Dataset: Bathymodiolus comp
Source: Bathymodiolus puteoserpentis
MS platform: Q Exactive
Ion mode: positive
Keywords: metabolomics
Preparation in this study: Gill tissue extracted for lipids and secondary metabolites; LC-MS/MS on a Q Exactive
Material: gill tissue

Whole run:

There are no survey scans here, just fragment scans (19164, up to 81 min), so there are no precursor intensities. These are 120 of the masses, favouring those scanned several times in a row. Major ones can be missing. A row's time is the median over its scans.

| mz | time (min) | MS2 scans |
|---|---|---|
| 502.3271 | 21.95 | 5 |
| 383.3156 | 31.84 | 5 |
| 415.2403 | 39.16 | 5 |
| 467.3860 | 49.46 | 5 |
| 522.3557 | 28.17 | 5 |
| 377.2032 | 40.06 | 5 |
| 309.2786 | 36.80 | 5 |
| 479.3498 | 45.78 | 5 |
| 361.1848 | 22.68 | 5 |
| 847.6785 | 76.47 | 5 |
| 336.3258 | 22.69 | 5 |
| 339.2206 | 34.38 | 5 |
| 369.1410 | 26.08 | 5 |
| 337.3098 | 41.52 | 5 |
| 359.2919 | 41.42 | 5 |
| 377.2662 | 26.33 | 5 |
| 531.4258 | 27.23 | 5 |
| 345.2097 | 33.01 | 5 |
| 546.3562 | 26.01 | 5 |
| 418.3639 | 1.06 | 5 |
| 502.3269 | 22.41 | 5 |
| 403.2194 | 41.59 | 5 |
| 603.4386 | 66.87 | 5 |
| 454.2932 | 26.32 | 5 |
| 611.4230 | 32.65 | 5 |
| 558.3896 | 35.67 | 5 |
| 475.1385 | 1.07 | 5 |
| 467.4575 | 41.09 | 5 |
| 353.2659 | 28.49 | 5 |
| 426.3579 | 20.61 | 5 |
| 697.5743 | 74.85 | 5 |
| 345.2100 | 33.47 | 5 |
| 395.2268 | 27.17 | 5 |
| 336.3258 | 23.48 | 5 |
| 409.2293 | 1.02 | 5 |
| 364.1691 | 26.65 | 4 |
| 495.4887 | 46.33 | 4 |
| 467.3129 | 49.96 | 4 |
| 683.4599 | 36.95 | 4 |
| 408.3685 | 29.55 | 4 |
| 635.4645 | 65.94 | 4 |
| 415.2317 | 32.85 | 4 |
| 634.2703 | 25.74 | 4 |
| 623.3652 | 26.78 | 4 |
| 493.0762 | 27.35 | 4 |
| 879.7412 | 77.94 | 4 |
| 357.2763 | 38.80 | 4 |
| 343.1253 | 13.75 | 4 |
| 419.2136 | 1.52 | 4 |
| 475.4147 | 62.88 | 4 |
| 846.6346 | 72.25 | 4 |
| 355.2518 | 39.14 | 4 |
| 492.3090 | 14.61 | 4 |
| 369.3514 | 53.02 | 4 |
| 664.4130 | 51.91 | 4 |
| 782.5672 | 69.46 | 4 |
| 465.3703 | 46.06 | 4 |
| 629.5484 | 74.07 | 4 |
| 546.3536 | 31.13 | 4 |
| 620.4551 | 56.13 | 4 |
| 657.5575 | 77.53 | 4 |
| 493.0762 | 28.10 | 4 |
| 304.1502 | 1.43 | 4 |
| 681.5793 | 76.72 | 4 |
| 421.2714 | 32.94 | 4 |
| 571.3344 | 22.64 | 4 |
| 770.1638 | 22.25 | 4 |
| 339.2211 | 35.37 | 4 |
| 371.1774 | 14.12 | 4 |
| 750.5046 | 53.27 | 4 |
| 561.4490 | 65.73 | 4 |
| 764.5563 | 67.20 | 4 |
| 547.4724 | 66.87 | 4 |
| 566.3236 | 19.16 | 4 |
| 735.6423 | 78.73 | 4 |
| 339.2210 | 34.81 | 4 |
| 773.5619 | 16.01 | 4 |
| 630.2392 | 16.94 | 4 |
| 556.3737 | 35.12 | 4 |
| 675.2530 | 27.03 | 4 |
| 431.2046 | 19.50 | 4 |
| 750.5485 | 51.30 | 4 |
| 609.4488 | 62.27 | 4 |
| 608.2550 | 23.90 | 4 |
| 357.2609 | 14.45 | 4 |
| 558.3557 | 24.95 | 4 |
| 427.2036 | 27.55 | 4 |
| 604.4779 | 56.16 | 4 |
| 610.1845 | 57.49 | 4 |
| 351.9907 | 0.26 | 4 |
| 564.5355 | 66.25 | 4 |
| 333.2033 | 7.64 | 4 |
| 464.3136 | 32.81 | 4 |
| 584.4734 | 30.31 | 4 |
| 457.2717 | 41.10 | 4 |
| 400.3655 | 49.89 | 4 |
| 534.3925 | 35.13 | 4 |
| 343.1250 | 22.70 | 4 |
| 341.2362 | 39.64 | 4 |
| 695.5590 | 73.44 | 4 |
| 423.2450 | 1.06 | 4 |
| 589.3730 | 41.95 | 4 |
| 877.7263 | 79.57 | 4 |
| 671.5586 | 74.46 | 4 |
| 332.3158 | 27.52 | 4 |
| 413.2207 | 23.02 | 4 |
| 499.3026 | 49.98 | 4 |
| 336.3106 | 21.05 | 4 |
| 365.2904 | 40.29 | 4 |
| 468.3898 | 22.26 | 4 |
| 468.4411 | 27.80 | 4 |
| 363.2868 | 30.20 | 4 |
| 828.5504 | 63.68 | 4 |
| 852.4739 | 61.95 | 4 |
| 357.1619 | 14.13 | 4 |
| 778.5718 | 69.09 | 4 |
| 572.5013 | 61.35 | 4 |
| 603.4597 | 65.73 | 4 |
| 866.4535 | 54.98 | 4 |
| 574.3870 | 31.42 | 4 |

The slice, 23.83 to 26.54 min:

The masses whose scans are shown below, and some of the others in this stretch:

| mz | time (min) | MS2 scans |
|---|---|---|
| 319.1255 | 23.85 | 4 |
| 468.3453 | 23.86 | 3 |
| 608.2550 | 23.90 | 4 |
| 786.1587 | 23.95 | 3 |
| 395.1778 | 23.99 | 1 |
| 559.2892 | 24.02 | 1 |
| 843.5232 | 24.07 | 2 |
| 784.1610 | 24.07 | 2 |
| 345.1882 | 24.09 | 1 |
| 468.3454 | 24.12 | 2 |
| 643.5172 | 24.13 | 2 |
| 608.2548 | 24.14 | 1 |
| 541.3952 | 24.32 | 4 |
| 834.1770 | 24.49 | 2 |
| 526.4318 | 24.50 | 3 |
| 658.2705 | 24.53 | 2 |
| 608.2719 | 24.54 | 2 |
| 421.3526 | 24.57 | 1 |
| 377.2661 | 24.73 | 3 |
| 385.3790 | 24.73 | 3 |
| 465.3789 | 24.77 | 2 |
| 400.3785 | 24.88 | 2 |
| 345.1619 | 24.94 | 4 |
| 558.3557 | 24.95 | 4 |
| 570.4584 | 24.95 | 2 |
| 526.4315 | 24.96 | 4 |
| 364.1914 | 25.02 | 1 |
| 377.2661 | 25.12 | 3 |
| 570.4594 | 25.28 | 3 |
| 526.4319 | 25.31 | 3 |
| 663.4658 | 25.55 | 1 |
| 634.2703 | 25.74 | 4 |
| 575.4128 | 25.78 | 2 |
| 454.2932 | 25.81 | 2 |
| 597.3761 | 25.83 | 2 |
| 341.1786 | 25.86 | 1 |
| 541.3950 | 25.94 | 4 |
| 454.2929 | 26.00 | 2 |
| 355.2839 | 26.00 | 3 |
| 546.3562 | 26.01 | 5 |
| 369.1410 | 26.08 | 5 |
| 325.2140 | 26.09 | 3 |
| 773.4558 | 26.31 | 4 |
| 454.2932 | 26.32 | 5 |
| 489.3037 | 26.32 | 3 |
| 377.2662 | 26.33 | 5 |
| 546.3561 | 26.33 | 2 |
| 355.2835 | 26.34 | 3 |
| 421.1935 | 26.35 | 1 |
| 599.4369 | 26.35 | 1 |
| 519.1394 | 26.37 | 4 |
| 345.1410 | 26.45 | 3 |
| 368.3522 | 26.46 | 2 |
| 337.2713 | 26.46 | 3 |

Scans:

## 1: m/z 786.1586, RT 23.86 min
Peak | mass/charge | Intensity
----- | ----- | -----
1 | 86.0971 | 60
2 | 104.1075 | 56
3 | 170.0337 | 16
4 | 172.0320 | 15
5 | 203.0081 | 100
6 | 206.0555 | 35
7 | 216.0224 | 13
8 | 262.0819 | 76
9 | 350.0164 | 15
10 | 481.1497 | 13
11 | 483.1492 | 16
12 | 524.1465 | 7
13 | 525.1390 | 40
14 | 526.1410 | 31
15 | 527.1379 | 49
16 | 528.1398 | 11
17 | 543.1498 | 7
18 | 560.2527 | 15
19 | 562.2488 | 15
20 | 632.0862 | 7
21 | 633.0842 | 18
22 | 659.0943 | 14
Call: Small ions: 104.1075 C5H14NO+, 86.0971 C5H12N+. Possible markers: 104.1075 (choline). Formula: undetermined. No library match.

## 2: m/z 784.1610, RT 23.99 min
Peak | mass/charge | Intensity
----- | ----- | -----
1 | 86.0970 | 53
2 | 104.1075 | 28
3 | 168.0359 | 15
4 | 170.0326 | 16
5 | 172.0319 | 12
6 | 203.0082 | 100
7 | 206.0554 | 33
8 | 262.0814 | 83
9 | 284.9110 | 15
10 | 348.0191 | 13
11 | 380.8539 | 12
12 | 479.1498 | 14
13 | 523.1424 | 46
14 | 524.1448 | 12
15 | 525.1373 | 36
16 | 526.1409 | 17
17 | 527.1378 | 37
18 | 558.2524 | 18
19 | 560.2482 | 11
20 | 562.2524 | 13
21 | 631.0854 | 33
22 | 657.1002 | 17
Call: Small ions: 104.1075 C5H14NO+, 86.0970 C5H12N+. Possible markers: 104.1075 (choline), 86.0970 (leucine or isoleucine immonium). Formula: undetermined. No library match.

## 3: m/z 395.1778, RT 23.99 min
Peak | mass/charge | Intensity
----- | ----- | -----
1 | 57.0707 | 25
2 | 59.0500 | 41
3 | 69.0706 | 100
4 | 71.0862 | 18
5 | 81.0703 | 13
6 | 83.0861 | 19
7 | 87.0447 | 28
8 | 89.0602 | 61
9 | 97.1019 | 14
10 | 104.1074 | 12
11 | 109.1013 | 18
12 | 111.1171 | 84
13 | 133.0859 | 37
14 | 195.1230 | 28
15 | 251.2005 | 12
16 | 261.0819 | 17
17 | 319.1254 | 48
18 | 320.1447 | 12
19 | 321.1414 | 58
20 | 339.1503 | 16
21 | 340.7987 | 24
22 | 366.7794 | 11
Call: Small ions: 111.1171 C8H15+, 109.1013 C8H13+, 104.1074 C5H14NO+, 97.1019 C7H13+, 89.0602 C4H9O2+, 87.0447 C4H7O2+, 83.0861 C6H11+, 81.0703 C6H9+, 71.0862 C5H11+, 69.0706 C5H9+, 59.0500 C3H7O+, 57.0707 C4H9+. Possible markers: 89.0602 (polyethylene glycol unit). Candidate ion formulas, none certain: C14H27N4O9+, score 0.13. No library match.

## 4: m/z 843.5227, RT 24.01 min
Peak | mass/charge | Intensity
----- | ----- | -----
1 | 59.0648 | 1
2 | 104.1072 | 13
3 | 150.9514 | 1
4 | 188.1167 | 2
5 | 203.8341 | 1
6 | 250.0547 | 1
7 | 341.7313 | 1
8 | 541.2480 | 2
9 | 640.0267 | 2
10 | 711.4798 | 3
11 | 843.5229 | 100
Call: Tentative composition C43H75N2O14+.
Annotated peaks: 104.1072 = C5H14NO+; 711.4798 = C38H67N2O10+; 843.5229 = precursor
Possible structures for C43H74N2O14 [M+H]+ (probability): 21% Spiramycin, COC1C(O)CC(=O)OC(C)CC=CC=CC(OC2CCC(N(C)C)C(C)O2)C(C)CC(CC=O)C1OC1OC(C)C(OC2CC(C)(O)C(O)C(C)O2)C(N(C)C)C1O; 79% not listed

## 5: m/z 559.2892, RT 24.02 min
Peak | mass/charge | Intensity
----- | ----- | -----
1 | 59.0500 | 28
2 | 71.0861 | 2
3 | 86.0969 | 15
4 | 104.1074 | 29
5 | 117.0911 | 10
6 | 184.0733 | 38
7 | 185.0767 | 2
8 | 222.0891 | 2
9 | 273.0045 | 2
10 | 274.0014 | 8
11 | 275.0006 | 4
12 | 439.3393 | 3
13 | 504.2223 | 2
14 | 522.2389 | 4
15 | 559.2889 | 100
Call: Small ions: 117.0911 C6H13O2+, 104.1074 C5H14NO+, 86.0969 C5H12N+. Possible markers: 104.1074 (choline). Formula: undetermined. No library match.

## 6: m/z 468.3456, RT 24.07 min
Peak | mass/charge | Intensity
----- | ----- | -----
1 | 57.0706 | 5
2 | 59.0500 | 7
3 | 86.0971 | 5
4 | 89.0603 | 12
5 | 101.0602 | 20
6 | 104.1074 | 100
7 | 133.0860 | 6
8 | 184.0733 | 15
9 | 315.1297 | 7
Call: Likely the lipid LPC O-15:0 (C23H50NO6P, [M+H]+).
Annotated peaks: 57.0706 = C4H9+; 59.0500 = C3H7O+; 86.0971 = C5H12N+; 101.0602 = C5H9O2+; 104.1074 = C5H14NO+; 184.0733 = C5H15NO4P+

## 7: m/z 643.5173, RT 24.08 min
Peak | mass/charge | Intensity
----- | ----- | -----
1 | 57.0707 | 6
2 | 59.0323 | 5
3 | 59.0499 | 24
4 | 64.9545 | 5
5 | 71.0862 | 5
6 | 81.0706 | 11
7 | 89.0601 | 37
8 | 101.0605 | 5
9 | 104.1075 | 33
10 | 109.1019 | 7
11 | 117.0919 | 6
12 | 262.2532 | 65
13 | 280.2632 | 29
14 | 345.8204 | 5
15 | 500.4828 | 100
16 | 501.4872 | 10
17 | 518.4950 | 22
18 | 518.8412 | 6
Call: Tentatively CCCCCCCCCC=CCCC=CC(O)C(COP(=O)(O)CCN)NC(=O)CCCCCCCCCCCCCCC or a related isomer (C36H71N2O5P, [M+H]+). Class: Sphingolipids.
Annotated peaks: 57.0707 = C4H9+; 59.0499 = C3H7O+; 71.0862 = C5H11+; 81.0706 = C6H9+; 101.0605 = C5H9O2+; 104.1075 = C5H14NO+; 109.1019 = C8H13+; 117.0919 = C6H13O2+; 262.2532 = C18H32N+; 500.4828 = C34H62NO+; 518.4950 = C34H64NO2+
Possible structures for C36H71N2O5P [M+H]+ (probability): 36% CCCCCCCCCC=CCCC=CC(O)C(COP(=O)(O)CCN)NC(=O)CCCCCCCCCCCCCCC; 64% not listed

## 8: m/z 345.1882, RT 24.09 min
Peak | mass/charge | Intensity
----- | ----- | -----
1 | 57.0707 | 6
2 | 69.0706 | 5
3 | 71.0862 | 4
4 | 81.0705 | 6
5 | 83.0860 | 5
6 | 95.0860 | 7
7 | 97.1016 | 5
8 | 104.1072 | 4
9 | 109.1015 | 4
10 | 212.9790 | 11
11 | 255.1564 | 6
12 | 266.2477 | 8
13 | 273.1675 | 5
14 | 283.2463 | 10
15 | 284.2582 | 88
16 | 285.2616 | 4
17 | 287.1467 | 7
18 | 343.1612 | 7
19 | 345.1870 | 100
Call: Small ions: 97.1016 C7H13+, 95.0860 C7H11+, 83.0860 C6H11+, 81.0705 C6H9+, 69.0706 C5H9+. Formula: undetermined. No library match.

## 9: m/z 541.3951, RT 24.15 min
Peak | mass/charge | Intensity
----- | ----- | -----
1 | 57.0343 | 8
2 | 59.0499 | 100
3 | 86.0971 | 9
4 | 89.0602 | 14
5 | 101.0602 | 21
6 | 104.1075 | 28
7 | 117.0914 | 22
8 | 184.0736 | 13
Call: Likely PPG (9), CC(O)COC(C)COC(C)COC(C)COC(C)COC(C)COC(C)COC(C)COC(C)CO or a close isomer (C27H56O10, [M+H]+). Class: Organooxygen compounds.
Annotated peaks: 57.0343 = C3H5O+; 59.0499 = C3H7O+; 89.0602 = C4H9O2+; 101.0602 = C5H9O2+; 117.0914 = C6H13O2+
Possible structures for C27H56O10 [M+H]+ (probability): 38% PPG (9), CC(O)COC(C)COC(C)COC(C)COC(C)COC(C)COC(C)COC(C)COC(C)CO; 62% not listed

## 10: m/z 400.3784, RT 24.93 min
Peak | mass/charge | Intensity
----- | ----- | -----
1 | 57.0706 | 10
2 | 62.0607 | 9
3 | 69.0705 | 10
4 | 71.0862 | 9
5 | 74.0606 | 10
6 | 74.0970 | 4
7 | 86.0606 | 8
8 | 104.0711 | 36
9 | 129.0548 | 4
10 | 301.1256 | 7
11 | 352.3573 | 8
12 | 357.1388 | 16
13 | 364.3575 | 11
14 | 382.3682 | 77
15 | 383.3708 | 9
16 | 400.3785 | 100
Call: Likely formula C24H49NO3 ([M+H]+, ion C24H50NO3+).
Annotated peaks: 57.0706 = C4H9+; 62.0607 = C2H8NO+; 69.0705 = C5H9+; 71.0862 = C5H11+; 74.0606 = C3H8NO+; 74.0970 = C4H12N+; 86.0606 = C4H8NO+; 104.0711 = C4H10NO2+; 129.0548 = C6H9O3+; 352.3573 = C23H46NO+ loss of CH4O2; 364.3575 = C24H46NO+ loss of 2 H2O; 382.3682 = C24H48NO2+ loss of H2O; 400.3785 = precursor

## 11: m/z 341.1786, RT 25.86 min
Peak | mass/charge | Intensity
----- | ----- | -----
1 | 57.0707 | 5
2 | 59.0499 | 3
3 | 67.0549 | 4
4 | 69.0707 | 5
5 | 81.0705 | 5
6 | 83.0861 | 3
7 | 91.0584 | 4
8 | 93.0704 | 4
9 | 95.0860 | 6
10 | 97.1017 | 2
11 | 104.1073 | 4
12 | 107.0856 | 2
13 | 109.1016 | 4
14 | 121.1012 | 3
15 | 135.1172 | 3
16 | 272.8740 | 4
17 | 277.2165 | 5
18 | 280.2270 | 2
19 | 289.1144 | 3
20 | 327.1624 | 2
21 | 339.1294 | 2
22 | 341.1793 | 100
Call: Small ions: 135.1172 C10H15+, 121.1012 C9H13+, 109.1016 C8H13+, 107.0856 C8H11+, 104.1073 C5H14NO+, 97.1017 C7H13+, 95.0860 C7H11+, 93.0704 C7H9+, 83.0861 C6H11+, 81.0705 C6H9+, 69.0707 C5H9+, 67.0549 C5H7+, 59.0499 C3H7O+. Possible markers: 104.1073 (choline). Formula: undetermined. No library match.

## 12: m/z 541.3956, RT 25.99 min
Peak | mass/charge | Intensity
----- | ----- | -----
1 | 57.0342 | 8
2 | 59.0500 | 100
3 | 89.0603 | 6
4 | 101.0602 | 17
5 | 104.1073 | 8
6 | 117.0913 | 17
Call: Tentatively PPG (9), CC(O)COC(C)COC(C)COC(C)COC(C)COC(C)COC(C)COC(C)COC(C)CO (C27H56O10, [M+H]+). Class: Organooxygen compounds.
Annotated peaks: 57.0342 = C3H5O+; 59.0500 = C3H7O+; 89.0603 = C4H9O2+; 101.0602 = C5H9O2+; 117.0913 = C6H13O2+
Possible structures for C27H56O10 [M+H]+ (probability): 62% PPG (9), CC(O)COC(C)COC(C)COC(C)COC(C)COC(C)COC(C)COC(C)COC(C)CO; 38% not listed

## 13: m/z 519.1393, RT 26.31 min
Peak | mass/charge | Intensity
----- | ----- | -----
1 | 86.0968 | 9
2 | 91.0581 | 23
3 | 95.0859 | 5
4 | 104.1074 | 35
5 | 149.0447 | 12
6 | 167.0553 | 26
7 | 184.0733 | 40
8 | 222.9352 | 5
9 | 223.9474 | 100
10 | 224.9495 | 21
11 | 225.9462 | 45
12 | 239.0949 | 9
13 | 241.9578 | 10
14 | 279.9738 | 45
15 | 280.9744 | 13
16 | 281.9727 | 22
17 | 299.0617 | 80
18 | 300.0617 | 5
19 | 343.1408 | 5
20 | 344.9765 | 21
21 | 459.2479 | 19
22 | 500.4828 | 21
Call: Likely siloxane background ion. A better scan would help confirm this.

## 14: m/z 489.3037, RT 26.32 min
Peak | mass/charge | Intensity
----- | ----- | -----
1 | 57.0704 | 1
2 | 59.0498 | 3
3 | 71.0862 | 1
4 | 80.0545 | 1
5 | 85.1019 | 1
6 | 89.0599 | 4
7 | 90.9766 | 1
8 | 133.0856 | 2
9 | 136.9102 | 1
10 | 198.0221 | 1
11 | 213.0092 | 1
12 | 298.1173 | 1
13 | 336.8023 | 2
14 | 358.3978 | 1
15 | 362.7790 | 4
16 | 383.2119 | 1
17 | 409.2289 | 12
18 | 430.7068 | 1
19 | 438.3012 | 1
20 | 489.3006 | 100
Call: Small ions: 89.0599 C4H9O2+, 85.1019 C6H13+, 71.0862 C5H11+, 59.0498 C3H7O+, 57.0704 C4H9+. Possible markers: 89.0599 (polyethylene glycol unit). Formula: undetermined. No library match.

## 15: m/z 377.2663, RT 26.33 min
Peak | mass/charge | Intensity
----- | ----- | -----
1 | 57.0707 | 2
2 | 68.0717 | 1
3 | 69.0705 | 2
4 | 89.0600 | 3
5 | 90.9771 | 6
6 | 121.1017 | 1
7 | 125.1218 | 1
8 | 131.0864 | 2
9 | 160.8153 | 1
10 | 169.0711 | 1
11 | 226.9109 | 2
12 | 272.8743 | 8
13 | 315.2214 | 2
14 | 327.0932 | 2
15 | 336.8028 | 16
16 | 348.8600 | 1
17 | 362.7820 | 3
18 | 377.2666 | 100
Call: The ion is C21H38NaO4+. This ion alone may not settle the call.

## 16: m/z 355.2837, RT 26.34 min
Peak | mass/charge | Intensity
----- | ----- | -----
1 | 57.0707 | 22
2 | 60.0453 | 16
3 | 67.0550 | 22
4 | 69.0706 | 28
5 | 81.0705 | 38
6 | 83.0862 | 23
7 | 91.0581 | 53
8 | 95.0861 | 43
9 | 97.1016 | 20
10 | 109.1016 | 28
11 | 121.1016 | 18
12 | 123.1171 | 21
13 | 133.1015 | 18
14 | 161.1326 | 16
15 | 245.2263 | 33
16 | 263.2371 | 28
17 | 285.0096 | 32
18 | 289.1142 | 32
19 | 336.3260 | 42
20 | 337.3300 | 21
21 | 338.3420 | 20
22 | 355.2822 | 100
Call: Small ions: 133.1015 C10H13+, 123.1171 C9H15+, 121.1016 C9H13+, 109.1016 C8H13+, 97.1016 C7H13+, 95.0861 C7H11+, 83.0862 C6H11+, 81.0705 C6H9+, 69.0706 C5H9+, 67.0550 C5H7+, 57.0707 C4H9+. Formula: undetermined. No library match.

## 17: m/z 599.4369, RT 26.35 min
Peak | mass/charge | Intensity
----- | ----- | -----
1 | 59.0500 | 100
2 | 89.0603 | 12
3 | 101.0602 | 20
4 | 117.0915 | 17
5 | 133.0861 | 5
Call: Tentatively CC(O)COC(C)COC(C)COC(C)COC(C)COCC(C)OCC(C)OCC(C)OCC(C)OCC(C)O or a related isomer (C30H62O11, [M+H]+). Class: Organooxygen compounds.
Annotated peaks: 59.0500 = C3H7O+; 89.0603 = C4H9O2+; 101.0602 = C5H9O2+; 117.0915 = C6H13O2+; 133.0861 = C6H13O3+

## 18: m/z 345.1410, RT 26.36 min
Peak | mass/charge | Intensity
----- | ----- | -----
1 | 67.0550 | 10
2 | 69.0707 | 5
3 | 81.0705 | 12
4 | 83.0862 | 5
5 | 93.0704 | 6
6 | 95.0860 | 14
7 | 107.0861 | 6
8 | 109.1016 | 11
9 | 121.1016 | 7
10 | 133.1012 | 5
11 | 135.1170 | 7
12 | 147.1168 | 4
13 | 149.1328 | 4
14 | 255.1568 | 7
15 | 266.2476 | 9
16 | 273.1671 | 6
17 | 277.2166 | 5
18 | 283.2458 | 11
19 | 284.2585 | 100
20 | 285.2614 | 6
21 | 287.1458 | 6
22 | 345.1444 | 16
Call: Small ions: 135.1170 C10H15+, 133.1012 C10H13+, 121.1016 C9H13+, 109.1016 C8H13+, 107.0861 C8H11+, 95.0860 C7H11+, 93.0704 C7H9+, 81.0705 C6H9+, 69.0707 C5H9+, 67.0550 C5H7+. Formula: undetermined. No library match.

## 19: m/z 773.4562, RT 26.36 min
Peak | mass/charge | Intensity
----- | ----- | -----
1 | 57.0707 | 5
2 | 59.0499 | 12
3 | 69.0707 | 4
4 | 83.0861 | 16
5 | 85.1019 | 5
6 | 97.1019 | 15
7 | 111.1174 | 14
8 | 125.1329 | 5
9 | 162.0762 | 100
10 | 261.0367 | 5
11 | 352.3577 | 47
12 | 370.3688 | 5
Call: Small ions: 111.1174 C8H15+, 97.1019 C7H13+, 83.0861 C6H11+, 59.0499 C3H7O+. Formula: undetermined. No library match.

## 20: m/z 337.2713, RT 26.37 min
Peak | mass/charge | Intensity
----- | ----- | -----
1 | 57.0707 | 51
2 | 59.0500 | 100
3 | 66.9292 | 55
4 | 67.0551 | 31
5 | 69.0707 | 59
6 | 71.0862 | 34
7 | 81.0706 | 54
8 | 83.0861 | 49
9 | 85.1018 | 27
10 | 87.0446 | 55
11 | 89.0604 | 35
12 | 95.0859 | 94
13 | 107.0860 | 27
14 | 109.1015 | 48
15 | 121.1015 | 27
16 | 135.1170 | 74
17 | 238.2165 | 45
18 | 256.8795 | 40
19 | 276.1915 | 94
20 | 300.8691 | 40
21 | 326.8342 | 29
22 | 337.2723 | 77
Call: Small ions: 135.1170 C10H15+, 121.1015 C9H13+, 109.1015 C8H13+, 107.0860 C8H11+, 95.0859 C7H11+, 89.0604 C4H9O2+, 87.0446 C4H7O2+, 85.1018 C6H13+, 83.0861 C6H11+, 81.0706 C6H9+, 71.0862 C5H11+, 69.0707 C5H9+, 67.0551 C5H7+. Possible markers: 89.0604 (polyethylene glycol unit). Formula: undetermined. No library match.

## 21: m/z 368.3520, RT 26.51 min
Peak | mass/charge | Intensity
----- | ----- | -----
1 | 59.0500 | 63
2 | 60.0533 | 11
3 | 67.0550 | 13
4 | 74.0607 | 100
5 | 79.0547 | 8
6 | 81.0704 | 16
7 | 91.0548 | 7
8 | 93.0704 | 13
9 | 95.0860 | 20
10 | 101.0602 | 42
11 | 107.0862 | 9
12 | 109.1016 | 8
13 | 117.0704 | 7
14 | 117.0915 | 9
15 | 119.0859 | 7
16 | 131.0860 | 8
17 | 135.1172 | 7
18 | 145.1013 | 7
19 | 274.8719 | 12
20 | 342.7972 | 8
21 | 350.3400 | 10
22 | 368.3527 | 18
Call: Likely formula C23H45NO2 ([M+H]+, ion C23H46NO2+).
Annotated peaks: 59.0500 = C3H7O+; 67.0550 = C5H7+; 74.0607 = C3H8NO+; 79.0547 = C6H7+; 81.0704 = C6H9+; 91.0548 = C7H7+; 93.0704 = C7H9+; 95.0860 = C7H11+; 101.0602 = C5H9O2+; 107.0862 = C8H11+; 109.1016 = C8H13+; 117.0704 = C9H9+; 117.0915 = C6H13O2+; 119.0859 = C9H11+; 131.0860 = C10H11+; 135.1172 = C10H15+; 145.1013 = C11H13+; 368.3527 = precursor

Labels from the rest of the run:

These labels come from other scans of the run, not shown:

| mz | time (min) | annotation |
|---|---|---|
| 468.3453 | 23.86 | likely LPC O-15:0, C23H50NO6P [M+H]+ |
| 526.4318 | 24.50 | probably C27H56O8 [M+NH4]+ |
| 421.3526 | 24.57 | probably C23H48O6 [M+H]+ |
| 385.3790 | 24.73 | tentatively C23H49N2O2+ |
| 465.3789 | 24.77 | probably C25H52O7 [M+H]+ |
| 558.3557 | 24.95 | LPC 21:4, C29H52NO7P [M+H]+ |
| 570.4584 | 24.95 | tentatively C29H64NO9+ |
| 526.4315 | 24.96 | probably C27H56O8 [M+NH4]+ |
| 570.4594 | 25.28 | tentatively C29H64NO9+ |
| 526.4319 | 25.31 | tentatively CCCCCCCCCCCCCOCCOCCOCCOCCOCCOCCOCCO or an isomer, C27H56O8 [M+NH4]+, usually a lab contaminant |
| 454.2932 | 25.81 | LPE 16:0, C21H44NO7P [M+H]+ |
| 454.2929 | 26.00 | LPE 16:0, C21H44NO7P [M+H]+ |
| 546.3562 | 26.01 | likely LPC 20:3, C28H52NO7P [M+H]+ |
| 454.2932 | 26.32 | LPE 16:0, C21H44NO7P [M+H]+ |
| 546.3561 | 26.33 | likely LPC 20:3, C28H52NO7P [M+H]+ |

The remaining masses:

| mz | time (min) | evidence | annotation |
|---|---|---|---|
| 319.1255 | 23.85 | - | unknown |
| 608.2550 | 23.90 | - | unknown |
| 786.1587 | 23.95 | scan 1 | unknown |
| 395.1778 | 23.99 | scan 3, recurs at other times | unknown (perhaps background, or a peak's tail) |
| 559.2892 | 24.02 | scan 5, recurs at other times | unknown (perhaps background, or a peak's tail) |
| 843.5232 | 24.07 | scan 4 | tentatively C43H75N2O14+ |
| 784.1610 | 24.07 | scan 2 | unknown |
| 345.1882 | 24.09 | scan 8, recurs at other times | unknown (perhaps background, or a peak's tail) |
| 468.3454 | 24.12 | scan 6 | likely LPC O-15:0, C23H50NO6P [M+H]+ |
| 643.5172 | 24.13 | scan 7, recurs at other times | tentatively CCCCCCCCCC=CCCC=CC(O)C(COP(=O)(O)CCN)NC(=O)CCCCCCCCCCCCCCC or an isomer, C36H71N2O5P [M+H]+ (perhaps background, or a peak's tail) |
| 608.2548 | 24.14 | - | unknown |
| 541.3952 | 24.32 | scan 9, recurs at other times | likely PPG (9) or an isomer, C27H56O10 [M+H]+, usually a lab contaminant (perhaps background, or a peak's tail) |
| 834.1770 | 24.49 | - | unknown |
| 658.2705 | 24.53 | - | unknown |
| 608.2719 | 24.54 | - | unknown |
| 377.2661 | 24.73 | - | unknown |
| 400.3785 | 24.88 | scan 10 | probably C24H49NO3 [M+H]+ |
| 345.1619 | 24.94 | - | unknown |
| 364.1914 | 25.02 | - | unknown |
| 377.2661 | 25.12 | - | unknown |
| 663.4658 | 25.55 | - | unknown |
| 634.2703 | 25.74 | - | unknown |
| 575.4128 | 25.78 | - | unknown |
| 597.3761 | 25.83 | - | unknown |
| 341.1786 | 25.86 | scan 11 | unknown |
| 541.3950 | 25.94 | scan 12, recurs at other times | tentatively PPG (9), C27H56O10 [M+H]+, usually a lab contaminant (perhaps background, or a peak's tail) |
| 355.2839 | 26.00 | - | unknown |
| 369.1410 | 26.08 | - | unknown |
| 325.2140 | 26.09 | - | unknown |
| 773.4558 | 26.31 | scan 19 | unknown |
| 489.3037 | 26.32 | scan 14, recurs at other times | unknown (perhaps background, or a peak's tail) |
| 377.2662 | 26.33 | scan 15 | probably C21H38NaO4+ |
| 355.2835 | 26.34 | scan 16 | unknown |
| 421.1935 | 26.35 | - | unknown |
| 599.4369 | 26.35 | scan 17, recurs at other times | tentatively CC(O)COC(C)COC(C)COC(C)COC(C)COCC(C)OCC(C)OCC(C)OCC(C)OCC(C)O or an isomer, C30H62O11 [M+H]+, usually a lab contaminant (perhaps background, or a peak's tail) |
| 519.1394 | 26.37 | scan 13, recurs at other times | probably a siloxane background ion (perhaps background, or a peak's tail) |
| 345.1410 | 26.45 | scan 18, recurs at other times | unknown (perhaps background, or a peak's tail) |
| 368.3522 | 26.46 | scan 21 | probably C23H45NO2 [M+H]+ |
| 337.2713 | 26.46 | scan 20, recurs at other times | unknown (perhaps background, or a peak's tail) |